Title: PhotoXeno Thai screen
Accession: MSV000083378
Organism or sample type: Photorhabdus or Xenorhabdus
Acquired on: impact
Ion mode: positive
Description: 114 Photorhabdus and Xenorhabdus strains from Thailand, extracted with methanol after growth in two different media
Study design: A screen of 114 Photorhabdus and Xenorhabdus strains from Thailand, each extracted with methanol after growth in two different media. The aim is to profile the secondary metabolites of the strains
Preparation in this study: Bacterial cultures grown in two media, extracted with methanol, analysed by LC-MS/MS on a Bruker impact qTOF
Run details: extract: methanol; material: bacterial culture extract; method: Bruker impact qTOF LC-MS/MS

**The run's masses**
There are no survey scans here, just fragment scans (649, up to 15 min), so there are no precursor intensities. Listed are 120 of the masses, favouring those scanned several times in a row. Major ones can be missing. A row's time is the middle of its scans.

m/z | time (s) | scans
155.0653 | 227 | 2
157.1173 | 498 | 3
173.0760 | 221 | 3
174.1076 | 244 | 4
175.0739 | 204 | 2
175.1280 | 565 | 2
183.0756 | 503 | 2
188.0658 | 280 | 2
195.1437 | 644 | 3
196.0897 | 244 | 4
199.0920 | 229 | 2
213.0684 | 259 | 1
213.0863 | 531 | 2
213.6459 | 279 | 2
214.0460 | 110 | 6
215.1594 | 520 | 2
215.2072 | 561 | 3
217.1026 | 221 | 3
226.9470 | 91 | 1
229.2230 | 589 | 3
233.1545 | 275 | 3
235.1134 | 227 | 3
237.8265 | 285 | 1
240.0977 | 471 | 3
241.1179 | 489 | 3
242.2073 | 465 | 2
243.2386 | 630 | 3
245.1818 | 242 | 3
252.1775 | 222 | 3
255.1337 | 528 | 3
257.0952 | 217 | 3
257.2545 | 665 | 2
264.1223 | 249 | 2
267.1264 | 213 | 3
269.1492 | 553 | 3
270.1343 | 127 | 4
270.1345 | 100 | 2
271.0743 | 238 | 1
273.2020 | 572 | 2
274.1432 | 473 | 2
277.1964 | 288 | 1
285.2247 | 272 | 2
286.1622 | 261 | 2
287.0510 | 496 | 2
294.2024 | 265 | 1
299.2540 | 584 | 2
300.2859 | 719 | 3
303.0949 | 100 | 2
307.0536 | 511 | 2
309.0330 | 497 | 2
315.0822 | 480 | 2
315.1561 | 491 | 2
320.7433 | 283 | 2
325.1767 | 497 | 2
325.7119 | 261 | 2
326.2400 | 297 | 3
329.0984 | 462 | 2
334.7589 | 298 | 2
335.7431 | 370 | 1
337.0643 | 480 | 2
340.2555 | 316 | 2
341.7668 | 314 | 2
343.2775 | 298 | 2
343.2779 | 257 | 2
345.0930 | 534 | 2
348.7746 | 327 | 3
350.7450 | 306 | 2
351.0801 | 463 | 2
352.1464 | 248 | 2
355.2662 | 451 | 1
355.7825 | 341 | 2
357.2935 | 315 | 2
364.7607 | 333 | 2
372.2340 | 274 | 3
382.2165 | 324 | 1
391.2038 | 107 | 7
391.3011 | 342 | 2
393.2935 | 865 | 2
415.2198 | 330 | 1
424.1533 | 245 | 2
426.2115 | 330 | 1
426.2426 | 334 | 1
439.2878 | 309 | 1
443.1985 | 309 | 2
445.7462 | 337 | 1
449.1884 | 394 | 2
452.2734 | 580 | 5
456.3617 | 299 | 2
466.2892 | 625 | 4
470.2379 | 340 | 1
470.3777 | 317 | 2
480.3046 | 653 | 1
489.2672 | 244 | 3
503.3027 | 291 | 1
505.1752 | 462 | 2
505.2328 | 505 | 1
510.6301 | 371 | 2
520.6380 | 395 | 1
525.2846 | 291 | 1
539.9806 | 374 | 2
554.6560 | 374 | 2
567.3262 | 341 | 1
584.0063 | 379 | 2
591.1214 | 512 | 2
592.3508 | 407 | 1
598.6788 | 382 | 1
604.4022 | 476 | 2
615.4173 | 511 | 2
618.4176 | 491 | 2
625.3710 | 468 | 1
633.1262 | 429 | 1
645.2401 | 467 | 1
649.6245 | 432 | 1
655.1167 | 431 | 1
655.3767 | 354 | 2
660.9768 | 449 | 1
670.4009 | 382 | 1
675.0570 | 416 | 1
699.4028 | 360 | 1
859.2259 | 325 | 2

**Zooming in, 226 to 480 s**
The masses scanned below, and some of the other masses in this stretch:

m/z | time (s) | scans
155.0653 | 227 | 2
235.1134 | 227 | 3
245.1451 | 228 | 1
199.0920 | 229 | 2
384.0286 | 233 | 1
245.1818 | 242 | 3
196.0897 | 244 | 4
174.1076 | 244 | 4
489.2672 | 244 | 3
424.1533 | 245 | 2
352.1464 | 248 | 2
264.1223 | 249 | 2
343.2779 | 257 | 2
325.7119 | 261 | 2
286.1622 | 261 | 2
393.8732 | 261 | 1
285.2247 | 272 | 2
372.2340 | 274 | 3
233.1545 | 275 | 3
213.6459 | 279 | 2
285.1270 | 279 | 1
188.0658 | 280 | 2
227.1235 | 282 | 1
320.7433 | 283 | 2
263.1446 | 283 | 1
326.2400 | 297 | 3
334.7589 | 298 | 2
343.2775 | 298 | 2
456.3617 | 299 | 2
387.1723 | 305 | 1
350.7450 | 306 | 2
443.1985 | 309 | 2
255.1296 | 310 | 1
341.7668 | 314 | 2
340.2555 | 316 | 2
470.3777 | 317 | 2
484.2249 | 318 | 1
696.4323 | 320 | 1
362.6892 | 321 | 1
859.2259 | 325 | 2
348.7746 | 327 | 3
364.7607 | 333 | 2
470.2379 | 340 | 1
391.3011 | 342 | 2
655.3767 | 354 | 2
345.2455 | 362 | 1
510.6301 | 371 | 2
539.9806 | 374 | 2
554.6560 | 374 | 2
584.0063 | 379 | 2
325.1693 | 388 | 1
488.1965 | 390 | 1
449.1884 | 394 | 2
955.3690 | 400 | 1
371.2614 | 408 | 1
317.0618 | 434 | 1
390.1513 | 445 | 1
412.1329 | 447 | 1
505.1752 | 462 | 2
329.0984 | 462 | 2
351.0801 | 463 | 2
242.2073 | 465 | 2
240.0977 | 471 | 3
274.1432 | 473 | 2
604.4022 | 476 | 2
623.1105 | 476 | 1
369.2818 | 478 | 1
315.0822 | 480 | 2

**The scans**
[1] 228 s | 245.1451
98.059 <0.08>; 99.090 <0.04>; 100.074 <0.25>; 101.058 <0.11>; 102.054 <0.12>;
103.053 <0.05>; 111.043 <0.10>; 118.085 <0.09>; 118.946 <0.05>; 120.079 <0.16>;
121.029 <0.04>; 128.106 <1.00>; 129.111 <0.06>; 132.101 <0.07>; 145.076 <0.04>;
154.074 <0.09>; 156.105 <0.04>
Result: Best ion formula, uncertain: C11H21N2O4+. This scan alone may not settle the call. Confidence 0.61.
Fragment ions: m/z 98.059 C5H8NO+ loss of C6H13NO3; m/z 99.090 C5H11N2+ loss of C6H10O4; m/z 100.074 C5H10NO+ loss of C6H11NO3; m/z 101.058 C5H9O2+ loss of C6H12N2O2; m/z 102.054 C4H8NO2+ loss of C7H13NO2; m/z 103.053 C8H7+; m/z 111.043 C6H7O2+ loss of C5H14N2O2; m/z 118.085 C5H12NO2+ loss of C6H9NO2; m/z 120.079 C8H10N+; m/z 121.029 C7H5O2+; m/z 128.106 C7H14NO+ loss of C4H7NO3; m/z 132.101 C6H14NO2+ loss of C5H7NO2; m/z 145.076 C9H9N2+

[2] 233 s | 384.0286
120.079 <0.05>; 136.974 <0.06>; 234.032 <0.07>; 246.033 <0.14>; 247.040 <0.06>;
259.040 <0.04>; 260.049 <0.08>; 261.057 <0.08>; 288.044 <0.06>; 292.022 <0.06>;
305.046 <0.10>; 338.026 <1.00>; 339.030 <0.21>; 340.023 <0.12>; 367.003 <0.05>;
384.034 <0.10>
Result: C14H14N3O6S2+; most likely C14H13N3O6S2 as [M+H]+. No structure assigned. Confidence 0.94. Likely class: Carboxylic acids and derivatives.
Fragment ions: m/z 120.079 C8H10N+; m/z 234.032 C10H8N3O2S+ loss of C4H6O4S; m/z 247.040 C13H11O3S+ loss of CH3N3O3S; m/z 292.022 C12H10N3O2S2+ loss of C2H4O4; m/z 338.026 C13H12N3O4S2+ loss of CH2O2; m/z 367.003 C14H11N2O6S2+ loss of NH3; m/z 384.034 C14H14N3O6S2+ (precursor)

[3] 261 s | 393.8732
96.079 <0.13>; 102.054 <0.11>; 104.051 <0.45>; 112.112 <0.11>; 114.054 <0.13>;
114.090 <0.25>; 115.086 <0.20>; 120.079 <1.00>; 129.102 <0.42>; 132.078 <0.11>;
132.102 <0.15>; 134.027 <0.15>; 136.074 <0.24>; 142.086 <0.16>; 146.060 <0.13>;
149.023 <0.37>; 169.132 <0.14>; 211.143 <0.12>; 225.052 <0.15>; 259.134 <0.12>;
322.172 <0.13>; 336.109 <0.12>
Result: Small ions: 115.086 C5H11N2O+, 112.112 C7H14N+, 102.054 C4H8NO2+.

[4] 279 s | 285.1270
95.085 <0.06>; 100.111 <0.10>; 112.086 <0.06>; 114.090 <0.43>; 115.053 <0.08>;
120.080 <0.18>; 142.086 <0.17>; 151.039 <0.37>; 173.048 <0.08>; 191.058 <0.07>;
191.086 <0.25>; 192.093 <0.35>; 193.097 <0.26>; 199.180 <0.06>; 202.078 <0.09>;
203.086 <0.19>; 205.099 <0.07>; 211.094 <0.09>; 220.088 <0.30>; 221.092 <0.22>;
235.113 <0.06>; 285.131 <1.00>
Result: Small ions: 100.111 C6H14N+.

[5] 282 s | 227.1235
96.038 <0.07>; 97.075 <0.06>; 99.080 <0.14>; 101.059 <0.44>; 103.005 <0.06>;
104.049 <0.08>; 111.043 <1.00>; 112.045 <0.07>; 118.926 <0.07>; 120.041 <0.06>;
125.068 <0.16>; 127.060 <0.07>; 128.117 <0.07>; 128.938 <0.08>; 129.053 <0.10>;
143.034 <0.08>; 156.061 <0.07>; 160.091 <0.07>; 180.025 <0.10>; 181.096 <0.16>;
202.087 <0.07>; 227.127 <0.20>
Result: No confident match or formula.

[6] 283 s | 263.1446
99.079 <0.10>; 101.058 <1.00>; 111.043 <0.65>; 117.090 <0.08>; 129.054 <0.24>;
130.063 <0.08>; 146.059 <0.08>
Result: C12H23O6+; most likely C12H22O6 as [M+H]+. No structure assigned. Confidence 0.92.
Ranked candidates for C12H22O6 [M+H]+: 6-[2,2-bis(hydroxymethyl)butoxy]-6-oxohexanoic acid, CCC(CO)(CO)COC(=O)CCCCC(=O)O (13%); none of these (87%)
Fragment ions: m/z 99.079 C6H11O+ loss of C6H12O5; m/z 101.058 C5H9O2+ loss of C7H14O4; m/z 111.043 C6H7O2+; m/z 117.090 C6H13O2+ loss of C6H10O4; m/z 129.054 C6H9O3+ loss of C6H14O3

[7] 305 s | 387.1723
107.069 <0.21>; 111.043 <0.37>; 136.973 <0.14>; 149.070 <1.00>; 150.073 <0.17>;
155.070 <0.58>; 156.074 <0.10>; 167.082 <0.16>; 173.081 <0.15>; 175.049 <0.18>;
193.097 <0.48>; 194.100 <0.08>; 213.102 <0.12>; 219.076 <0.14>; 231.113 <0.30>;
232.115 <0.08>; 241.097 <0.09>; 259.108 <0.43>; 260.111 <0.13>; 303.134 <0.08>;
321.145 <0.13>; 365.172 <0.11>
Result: C17H27N2O8+; most likely C17H26N2O8 as [M+H]+. No structure assigned. This scan alone may not settle the call. Confidence 0.79.
Ranked candidates for C17H26N2O8 [M+H]+: Cc1ccc(NC(=O)OCCOCCO)cc1NC(=O)OCCOCCO (42%); Cc1c(NC(=O)OCCOCCO)cccc1NC(=O)OCCOCCO (4%); none of these (54%)
Fragment ions: m/z 107.069 C4H11O3+; m/z 111.043 C6H7O2+; m/z 149.070 C8H9N2O+; m/z 155.070 C8H11O3+; m/z 167.082 C8H11N2O2+; m/z 173.081 C8H13O4+; m/z 175.049 C9H7N2O2+; m/z 193.097 C10H13N2O2+ loss of C7H14O6; m/z 241.097 C14H13N2O2+; m/z 259.108 C14H15N2O3+; m/z 303.134 C16H19N2O4+; m/z 321.145 C16H21N2O5+

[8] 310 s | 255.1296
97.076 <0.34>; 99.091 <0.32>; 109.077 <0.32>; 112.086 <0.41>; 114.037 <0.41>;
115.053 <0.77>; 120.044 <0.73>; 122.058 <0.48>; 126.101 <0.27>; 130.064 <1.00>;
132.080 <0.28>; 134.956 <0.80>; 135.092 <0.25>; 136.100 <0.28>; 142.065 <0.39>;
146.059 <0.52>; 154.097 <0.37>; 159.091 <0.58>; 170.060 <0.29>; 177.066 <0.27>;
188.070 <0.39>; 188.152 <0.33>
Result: Small ions: 109.077 C6H9N2+, 99.091 C5H11N2+, 97.076 C5H9N2+.

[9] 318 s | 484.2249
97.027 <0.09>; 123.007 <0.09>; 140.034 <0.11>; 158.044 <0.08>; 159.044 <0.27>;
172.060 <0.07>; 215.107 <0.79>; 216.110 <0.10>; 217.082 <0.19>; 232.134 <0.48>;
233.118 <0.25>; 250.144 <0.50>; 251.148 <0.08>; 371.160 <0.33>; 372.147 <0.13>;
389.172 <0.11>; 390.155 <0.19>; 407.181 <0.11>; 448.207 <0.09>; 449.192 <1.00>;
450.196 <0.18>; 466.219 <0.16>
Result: C22H34N3O9+; most likely C22H30N2O9 as [M+NH4]+. No structure assigned. Confidence 0.92.
Fragment ions: m/z 97.027 C5H5O2+; m/z 140.034 C6H6NO3+; m/z 158.044 C6H8NO4+; m/z 159.044 C10H7O2+; m/z 172.060 C7H10NO4+; m/z 215.107 C14H15O2+; m/z 232.134 C14H18NO2+; m/z 250.144 C14H20NO3+; m/z 371.160 C20H23N2O5+; m/z 389.172 C20H25N2O6+; m/z 390.155 C20H24NO7+; m/z 407.181 C20H27N2O7+ loss of C2H7NO2; m/z 448.207 C22H30N3O7+ loss of 2 H2O; m/z 449.192 C22H29N2O8+ loss of H2O + NH3; m/z 466.219 C22H32N3O8+ loss of H2O

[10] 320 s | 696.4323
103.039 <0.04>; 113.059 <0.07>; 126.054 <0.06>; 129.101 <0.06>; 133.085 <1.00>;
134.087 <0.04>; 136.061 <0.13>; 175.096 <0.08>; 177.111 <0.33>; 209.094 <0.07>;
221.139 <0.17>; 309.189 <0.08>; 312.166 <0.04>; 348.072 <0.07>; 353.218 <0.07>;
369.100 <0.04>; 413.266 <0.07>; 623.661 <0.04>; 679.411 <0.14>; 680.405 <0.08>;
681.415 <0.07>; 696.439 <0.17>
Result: Best structure, with high confidence: HO-PEG15-OH, OCCOCCOCCOCCOCCOCCOCCOCCOCCOCCOCCOCCOCCOCCOCCO (C30H62O16, [M+NH4]+). Confidence 0.92.
Ranked candidates for C30H62O16 [M+NH4]+: HO-PEG15-OH, OCCOCCOCCOCCOCCOCCOCCOCCOCCOCCOCCOCCOCCOCCOCCO (92%); none of these (8%)
Fragment ions: m/z 103.039 C4H7O3+; m/z 113.059 C6H9O2+; m/z 175.096 C8H15O4+; m/z 209.094 C15H13O+; m/z 221.139 C10H21O5+ from *CCOCCOCCOCCOCCO; m/z 309.189 C14H29O7+ from *CCOCCOCCOCCOCCOCCOCCO; m/z 312.166 C12H26NO8+; m/z 369.100 C13H21O12+; m/z 679.411 C30H63O16+ loss of NH3; m/z 680.405 C29H62NO16+ loss of CH4; m/z 696.439 C30H66NO16+ (precursor)

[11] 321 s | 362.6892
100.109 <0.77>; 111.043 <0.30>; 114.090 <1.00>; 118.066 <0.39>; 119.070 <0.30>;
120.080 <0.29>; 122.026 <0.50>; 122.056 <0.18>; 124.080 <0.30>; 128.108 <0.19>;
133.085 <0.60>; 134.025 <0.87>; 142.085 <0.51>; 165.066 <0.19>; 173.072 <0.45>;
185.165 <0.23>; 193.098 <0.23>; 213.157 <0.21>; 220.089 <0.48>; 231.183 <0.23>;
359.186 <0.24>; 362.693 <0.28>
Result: Not annotated.

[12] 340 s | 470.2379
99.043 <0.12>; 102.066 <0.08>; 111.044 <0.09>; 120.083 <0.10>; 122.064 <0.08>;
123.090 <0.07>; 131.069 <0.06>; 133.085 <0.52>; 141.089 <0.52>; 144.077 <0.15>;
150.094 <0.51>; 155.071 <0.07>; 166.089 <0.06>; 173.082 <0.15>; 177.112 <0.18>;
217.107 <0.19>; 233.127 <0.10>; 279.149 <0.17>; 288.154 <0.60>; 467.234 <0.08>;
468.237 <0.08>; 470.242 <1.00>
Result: Formula candidates: C20H40NO9S+, score 0.09.

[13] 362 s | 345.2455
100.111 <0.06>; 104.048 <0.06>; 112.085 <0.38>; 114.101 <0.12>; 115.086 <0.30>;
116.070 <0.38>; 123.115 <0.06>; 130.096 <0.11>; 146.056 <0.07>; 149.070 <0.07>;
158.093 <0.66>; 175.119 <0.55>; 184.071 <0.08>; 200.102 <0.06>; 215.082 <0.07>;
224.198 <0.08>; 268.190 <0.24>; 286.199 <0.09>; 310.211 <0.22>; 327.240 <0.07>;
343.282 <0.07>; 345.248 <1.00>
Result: C16H33N4O4+; most likely C16H32N4O4 as [M+H]+. No structure assigned. Confidence 0.95. Likely class: Carboxylic acids and derivatives.
Ranked candidates for C16H32N4O4 [M+H]+: CCCCCCCC(O)CC(=O)NC(CCCNC(=N)N)C(=O)O (in silico) (21%); none of these (79%)
Fragment ions: m/z 100.111 C6H14N+; m/z 104.048 C7H6N+; m/z 112.085 C5H10N3+; m/z 114.101 C5H12N3+; m/z 115.086 C5H11N2O+; m/z 116.070 C5H10NO2+; m/z 123.115 C9H15+; m/z 130.096 C5H12N3O+; m/z 146.056 C4H8N3O3+ loss of C12H25NO; m/z 149.070 C8H9N2O+; m/z 175.119 C6H15N4O2+ loss of C10H18O2; m/z 184.071 C7H10N3O3+; m/z 200.102 C8H14N3O3+ loss of C8H19NO; m/z 224.198 C14H26NO+ loss of C2H7N3O3; m/z 268.190 C15H26NO3+ loss of CH7N3O; m/z 286.199 C15H28NO4+ loss of CH5N3; m/z 310.211 C16H28N3O3+ loss of H2O + NH3; m/z 327.240 C16H31N4O3+ loss of H2O; m/z 345.248 C16H33N4O4+ (precursor)

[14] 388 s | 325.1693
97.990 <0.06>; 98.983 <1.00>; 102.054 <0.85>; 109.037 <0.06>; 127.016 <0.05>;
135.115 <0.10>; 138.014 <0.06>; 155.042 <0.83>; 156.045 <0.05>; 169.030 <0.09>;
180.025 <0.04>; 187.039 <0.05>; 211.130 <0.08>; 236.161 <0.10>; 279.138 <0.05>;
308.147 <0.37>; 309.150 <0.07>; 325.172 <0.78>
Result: C14H26N2NaO5+; most likely C14H26N2O5 as [M+Na]+. No structure assigned. Confidence 0.93. Likely class: Carboxylic acids and derivatives.
Ranked candidates for C14H26N2O5 [M+Na]+: 3-hydroxydecanoyl asparagine, CCCCCCCC(O)CC(=O)NC(CC(N)=O)C(=O)O (in silico) (15%); none of these (85%)
Fragment ions: m/z 102.054 C4H8NO2+; m/z 109.037 C3H6N2NaO+; m/z 138.014 C4H5NNaO3+ loss of C10H21NO2; m/z 155.042 C4H8N2NaO3+ loss of C10H18O2; m/z 180.025 C6H7NNaO4+ loss of C8H19NO; m/z 308.147 C14H23NNaO5+ loss of NH3; m/z 325.172 C14H26N2NaO5+ (precursor)

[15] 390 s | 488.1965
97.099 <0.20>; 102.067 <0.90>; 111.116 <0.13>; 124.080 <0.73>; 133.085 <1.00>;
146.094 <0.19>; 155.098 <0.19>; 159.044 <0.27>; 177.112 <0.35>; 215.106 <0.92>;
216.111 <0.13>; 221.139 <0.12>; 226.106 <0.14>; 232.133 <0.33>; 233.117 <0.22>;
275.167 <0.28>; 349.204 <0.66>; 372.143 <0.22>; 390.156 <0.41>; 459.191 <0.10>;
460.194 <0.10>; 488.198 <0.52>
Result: The ion is C22H31N3NaO8+. Another ion of the same compound would help confirm this. Confidence 0.91.
Fragment ions: m/z 97.099 C7H13+; m/z 102.067 C3H8N3O+; m/z 111.116 C8H15+; m/z 159.044 C10H7O2+; m/z 215.106 C14H15O2+; m/z 221.139 C10H21O5+; m/z 232.133 C14H18NO2+; m/z 233.117 C14H17O3+; m/z 390.156 C20H24NO7+ loss of C2H7N2NaO; m/z 488.198 C22H31N3NaO8+ (precursor)

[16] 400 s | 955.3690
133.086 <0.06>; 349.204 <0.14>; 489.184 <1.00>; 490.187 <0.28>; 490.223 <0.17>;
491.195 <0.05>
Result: C44H60N4NaO18+; most likely C22H30N2O9 as [2M+Na]+. No structure assigned. Another ion of the same compound would help confirm this. Confidence 0.90.

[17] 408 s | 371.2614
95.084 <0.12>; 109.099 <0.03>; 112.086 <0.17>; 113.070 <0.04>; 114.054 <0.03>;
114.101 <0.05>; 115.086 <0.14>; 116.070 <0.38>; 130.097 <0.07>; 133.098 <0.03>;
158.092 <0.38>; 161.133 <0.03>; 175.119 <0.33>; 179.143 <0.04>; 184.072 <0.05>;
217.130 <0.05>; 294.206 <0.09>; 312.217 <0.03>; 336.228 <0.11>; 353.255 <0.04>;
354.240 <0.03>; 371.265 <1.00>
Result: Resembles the [M+H]+ spectrum of 3-hydroxydecanoyl arginine (CCCCCCCC(O)CC(=O)NC(=N)NCCCC(N)C(=O)O, m/z 345.2496); the precursor differs by +C2H2. So [M+H]+ of C18H34N4O4. Suggests C2H2 more (two carbons and a double bond). The link is tentative.
Fragment ions: m/z 95.084 C7H11+; m/z 109.099 C8H13+; m/z 112.086 C5H10N3+; m/z 113.070 C5H9N2O+; m/z 114.101 C5H12N3+; m/z 115.086 C5H11N2O+; m/z 116.070 C5H10NO2+; m/z 130.097 C5H12N3O+; m/z 158.092 C6H12N3O2+; m/z 161.133 C12H17+; m/z 175.119 C6H15N4O2+ loss of C12H20O2; m/z 179.143 C12H19O+ loss of C6H16N4O3; m/z 184.072 C7H10N3O3+ loss of C11H25NO; m/z 294.206 C17H28NO3+ loss of CH7N3O; m/z 312.217 C17H30NO4+ loss of CH5N3; m/z 336.228 C18H30N3O3+ loss of H2O + NH3; m/z 353.255 C18H33N4O3+ loss of H2O; m/z 354.240 C18H32N3O4+ loss of NH3; m/z 371.265 C18H35N4O4+ (precursor)

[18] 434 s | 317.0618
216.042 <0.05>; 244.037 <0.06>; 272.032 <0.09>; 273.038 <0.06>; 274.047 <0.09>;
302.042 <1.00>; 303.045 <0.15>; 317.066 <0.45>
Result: The ion is C16H13O7+. Confidence 1.00.
Fragment ions: m/z 273.038 C14H9O6+ loss of C2H4O; m/z 317.066 C16H13O7+ (precursor)

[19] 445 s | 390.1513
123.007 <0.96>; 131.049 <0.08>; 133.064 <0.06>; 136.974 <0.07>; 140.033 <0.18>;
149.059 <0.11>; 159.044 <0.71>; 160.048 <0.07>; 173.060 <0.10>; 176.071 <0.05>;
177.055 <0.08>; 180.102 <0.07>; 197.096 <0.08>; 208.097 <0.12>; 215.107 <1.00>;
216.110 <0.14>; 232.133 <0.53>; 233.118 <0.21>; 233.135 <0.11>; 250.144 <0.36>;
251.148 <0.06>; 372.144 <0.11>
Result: C20H24NO7+; most likely C20H23NO7 as [M+H]+. No structure assigned. Confidence 0.98.
Ranked candidates for C20H23NO7 [M+H]+: AI-77-F, CC(C)CC(NC(=O)C(O)C1C=CC(=O)O1)C1Cc2cccc(O)c2C(=O)O1 (24%); CC(C)CC(NC(=O)C=C1C=CC(=O)O1)C(O)Cc1cccc(O)c1C(=O)O (in silico) (3%); none of these (73%)
Fragment ions: m/z 131.049 C9H7O+; m/z 133.064 C9H9O+; m/z 140.033 C6H6NO3+; m/z 149.059 C9H9O2+; m/z 159.044 C10H7O2+; m/z 173.060 C11H9O2+; m/z 176.071 C10H10NO2+; m/z 177.055 C10H9O3+; m/z 180.102 C10H14NO2+; m/z 197.096 C14H13O+ loss of C6H11NO6; m/z 208.097 C11H14NO3+ loss of C9H10O4; m/z 215.107 C14H15O2+ loss of C6H9NO5; m/z 232.133 C14H18NO2+ loss of C6H6O5; m/z 233.118 C14H17O3+ loss of C6H7NO4; m/z 250.144 C14H20NO3+ loss of C6H4O4; m/z 372.144 C20H22NO6+ loss of H2O

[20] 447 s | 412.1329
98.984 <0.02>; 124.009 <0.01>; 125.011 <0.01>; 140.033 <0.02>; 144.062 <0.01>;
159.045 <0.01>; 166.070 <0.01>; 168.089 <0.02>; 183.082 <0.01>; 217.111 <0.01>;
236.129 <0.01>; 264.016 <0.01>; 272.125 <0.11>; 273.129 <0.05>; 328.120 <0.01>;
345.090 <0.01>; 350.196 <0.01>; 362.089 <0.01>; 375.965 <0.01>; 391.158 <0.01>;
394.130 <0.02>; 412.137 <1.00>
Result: Elutes with scan 19, and the two masses fit one molecule, C20H23NO7, as [M+H]+ there and [M+Na]+ here. Tentatively AI-77-F, CC(C)CC(NC(=O)C(O)C1C=CC(=O)O1)C1Cc2cccc(O)c2C(=O)O1 (C20H23NO7, [M+Na]+). This scan alone may not settle the call. Confidence 0.55.
Ranked candidates for C20H23NO7 [M+Na]+: AI-77-F, CC(C)CC(NC(=O)C(O)C1C=CC(=O)O1)C1Cc2cccc(O)c2C(=O)O1 (55%); CC(CO)CC(NC(=O)C(O)C1C=CC(=O)O1)C1Cc2ccccc2C(=O)O1 (in silico) (3%); none of these (42%)
Fragment ions: m/z 140.033 C6H6NO3+; m/z 144.062 C4H11NNaO3+; m/z 159.045 C10H7O2+; m/z 166.070 C5H12NO5+; m/z 236.129 C13H18NO3+ loss of C7H5NaO4; m/z 328.120 C18H18NO5+ loss of C2H5NaO2; m/z 345.090 C16H18NaO7+ loss of C4H5N; m/z 412.137 C20H23NNaO7+ (precursor)

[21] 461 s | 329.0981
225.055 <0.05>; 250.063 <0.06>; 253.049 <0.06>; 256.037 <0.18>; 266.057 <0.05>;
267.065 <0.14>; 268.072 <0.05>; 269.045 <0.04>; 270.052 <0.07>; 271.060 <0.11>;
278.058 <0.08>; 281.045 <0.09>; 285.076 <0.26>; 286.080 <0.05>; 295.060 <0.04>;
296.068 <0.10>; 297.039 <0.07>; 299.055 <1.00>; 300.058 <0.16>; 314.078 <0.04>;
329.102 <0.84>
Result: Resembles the [M+H-H2O]+ spectrum of Kanakugiol (COc1c(O)c(C(=O)C=Cc2ccccc2)c(OC)c(OC)c1OC, m/z 327.1227); the precursor differs by +O -CH2. Ion formula C18H17O6+. Treat the relationship as a lead only.
Fragment ions: m/z 225.055 C14H9O3+ loss of C4H8O3; m/z 253.049 C15H9O4+ loss of C3H8O2; m/z 267.065 C16H11O4+ loss of C2H6O2; m/z 269.045 C15H9O5+ loss of C3H8O; m/z 271.060 C15H11O5+ loss of C3H6O; m/z 281.045 C16H9O5+; m/z 285.076 C16H13O5+ loss of C2H4O; m/z 295.060 C17H11O5+; m/z 299.055 C16H11O6+ loss of C2H6; m/z 329.102 C18H17O6+ (precursor)

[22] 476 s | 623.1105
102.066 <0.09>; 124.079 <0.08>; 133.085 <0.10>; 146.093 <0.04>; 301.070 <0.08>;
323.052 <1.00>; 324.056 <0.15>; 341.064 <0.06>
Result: The ion is C32H24NaO12+. Confidence 0.96.
Fragment ions: m/z 301.070 C16H13O6+

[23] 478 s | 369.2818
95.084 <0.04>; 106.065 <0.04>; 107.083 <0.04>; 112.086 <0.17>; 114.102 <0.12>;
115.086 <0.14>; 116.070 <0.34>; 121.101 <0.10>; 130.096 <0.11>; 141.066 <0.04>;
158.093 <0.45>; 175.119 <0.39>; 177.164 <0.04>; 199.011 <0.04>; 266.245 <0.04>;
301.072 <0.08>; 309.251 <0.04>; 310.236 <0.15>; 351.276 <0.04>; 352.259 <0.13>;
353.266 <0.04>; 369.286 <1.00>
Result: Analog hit: FA 17:1 amide of arginine | [M+H]+ | delta -56.0626 | -C4H8. Ion C19H37N4O3+, neutral C19H36N4O3. Most simply C4H8 fewer (shorter chain), position undetermined. The formula is firmer than the structure.
Fragment ions: m/z 95.084 C7H11+; m/z 107.083 C8H11+; m/z 112.086 C5H10N3+; m/z 114.102 C5H12N3+; m/z 115.086 C5H11N2O+; m/z 116.070 C5H10NO2+; m/z 121.101 C9H13+; m/z 130.096 C5H12N3O+; m/z 141.066 C6H9N2O2+; m/z 175.119 C6H15N4O2+ loss of C13H22O; m/z 177.164 C13H21+ loss of C6H16N4O3; m/z 266.245 C17H32NO+ loss of C2H5N3O2; m/z 309.251 C18H33N2O2+ loss of CH4N2O; m/z 310.236 C18H32NO3+ loss of CH5N3; m/z 351.276 C19H35N4O2+ loss of H2O; m/z 352.259 C19H34N3O3+ loss of NH3; m/z 369.286 C19H37N4O3+ (precursor)

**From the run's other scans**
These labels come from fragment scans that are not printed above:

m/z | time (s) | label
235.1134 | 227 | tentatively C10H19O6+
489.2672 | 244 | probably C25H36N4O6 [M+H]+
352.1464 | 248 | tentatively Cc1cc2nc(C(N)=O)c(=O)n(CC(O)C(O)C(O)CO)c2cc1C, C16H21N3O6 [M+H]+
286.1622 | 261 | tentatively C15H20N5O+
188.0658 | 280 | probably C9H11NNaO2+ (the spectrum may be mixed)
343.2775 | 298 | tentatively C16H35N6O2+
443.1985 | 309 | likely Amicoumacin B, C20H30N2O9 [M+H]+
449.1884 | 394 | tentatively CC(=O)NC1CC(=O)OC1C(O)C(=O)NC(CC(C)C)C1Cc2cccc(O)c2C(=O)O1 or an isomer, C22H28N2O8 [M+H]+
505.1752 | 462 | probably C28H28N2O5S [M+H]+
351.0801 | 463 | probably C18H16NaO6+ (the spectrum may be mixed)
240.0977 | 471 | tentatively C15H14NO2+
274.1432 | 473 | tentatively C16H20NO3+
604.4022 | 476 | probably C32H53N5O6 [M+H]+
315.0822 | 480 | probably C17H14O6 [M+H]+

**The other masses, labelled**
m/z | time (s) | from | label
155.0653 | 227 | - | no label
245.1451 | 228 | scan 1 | tentatively C11H21N2O4+
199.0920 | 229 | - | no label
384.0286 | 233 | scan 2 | probably C14H13N3O6S2 [M+H]+
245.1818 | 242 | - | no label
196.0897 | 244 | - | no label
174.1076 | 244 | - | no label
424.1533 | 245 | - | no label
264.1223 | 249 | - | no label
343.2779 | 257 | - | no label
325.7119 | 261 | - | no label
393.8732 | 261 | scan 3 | no label
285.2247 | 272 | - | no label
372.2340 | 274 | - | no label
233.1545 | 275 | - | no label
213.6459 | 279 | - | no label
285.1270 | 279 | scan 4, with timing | probably [M+Na]+ of the molecule that gives 263.1446 (C12H22O6)
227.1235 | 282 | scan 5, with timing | probably [M+H-2H2O]+ of the molecule that gives 263.1446 (C12H22O6)
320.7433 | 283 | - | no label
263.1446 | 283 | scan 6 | probably C12H22O6 [M+H]+
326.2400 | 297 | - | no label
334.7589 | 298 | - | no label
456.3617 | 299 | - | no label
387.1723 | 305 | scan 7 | probably C17H26N2O8 [M+H]+
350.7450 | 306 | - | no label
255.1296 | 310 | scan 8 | no label
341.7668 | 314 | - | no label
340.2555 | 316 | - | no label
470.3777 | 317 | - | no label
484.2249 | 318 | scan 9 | probably C22H30N2O9 [M+NH4]+
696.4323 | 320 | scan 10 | HO-PEG15-OH, C30H62O16 [M+NH4]+, usually a lab contaminant
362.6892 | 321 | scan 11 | no label
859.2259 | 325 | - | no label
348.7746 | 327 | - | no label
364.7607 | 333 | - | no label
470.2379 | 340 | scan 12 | no label
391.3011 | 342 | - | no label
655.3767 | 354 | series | likely a PEG-type polymer or detergent, one of a series 44.026 Da apart in neutral mass
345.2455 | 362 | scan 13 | probably C16H32N4O4 [M+H]+
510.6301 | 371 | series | likely a PEG-type polymer or detergent, one of a series 44.026 Da apart in neutral mass
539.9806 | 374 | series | likely a PEG-type polymer or detergent, one of a series 44.026 Da apart in neutral mass
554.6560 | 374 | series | likely a PEG-type polymer or detergent, one of a series 44.026 Da apart in neutral mass
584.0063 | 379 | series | likely a PEG-type polymer or detergent, one of a series 44.026 Da apart in neutral mass
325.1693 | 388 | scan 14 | probably C14H26N2O5 [M+Na]+
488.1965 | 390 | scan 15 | probably C22H31N3NaO8+
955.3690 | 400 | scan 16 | probably C22H30N2O9 [2M+Na]+
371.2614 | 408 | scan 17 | probably C18H34N4O4 [M+H]+
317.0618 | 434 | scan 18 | C16H13O7+
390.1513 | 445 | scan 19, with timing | probably [M+H]+ of the molecule that gives 412.1329 (tentatively AI-77-F)
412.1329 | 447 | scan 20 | tentatively AI-77-F, C20H23NO7 [M+Na]+
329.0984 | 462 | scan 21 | C18H17O6+
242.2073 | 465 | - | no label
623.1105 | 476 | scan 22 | C32H24NaO12+
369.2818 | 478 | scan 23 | probably C19H36N4O3 [M+H]+

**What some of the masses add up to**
- At 283 s, 3 masses probably come from one molecule, C12H22O6: 263.1446 [M+H]+, 285.1270 [M+Na]+ and 227.1235 [M+H-2H2O]+.
- At 447 s, 2 masses probably come from one molecule, tentatively AI-77-F (C20H23NO7): 412.1329 [M+Na]+ and 390.1513 [M+H]+.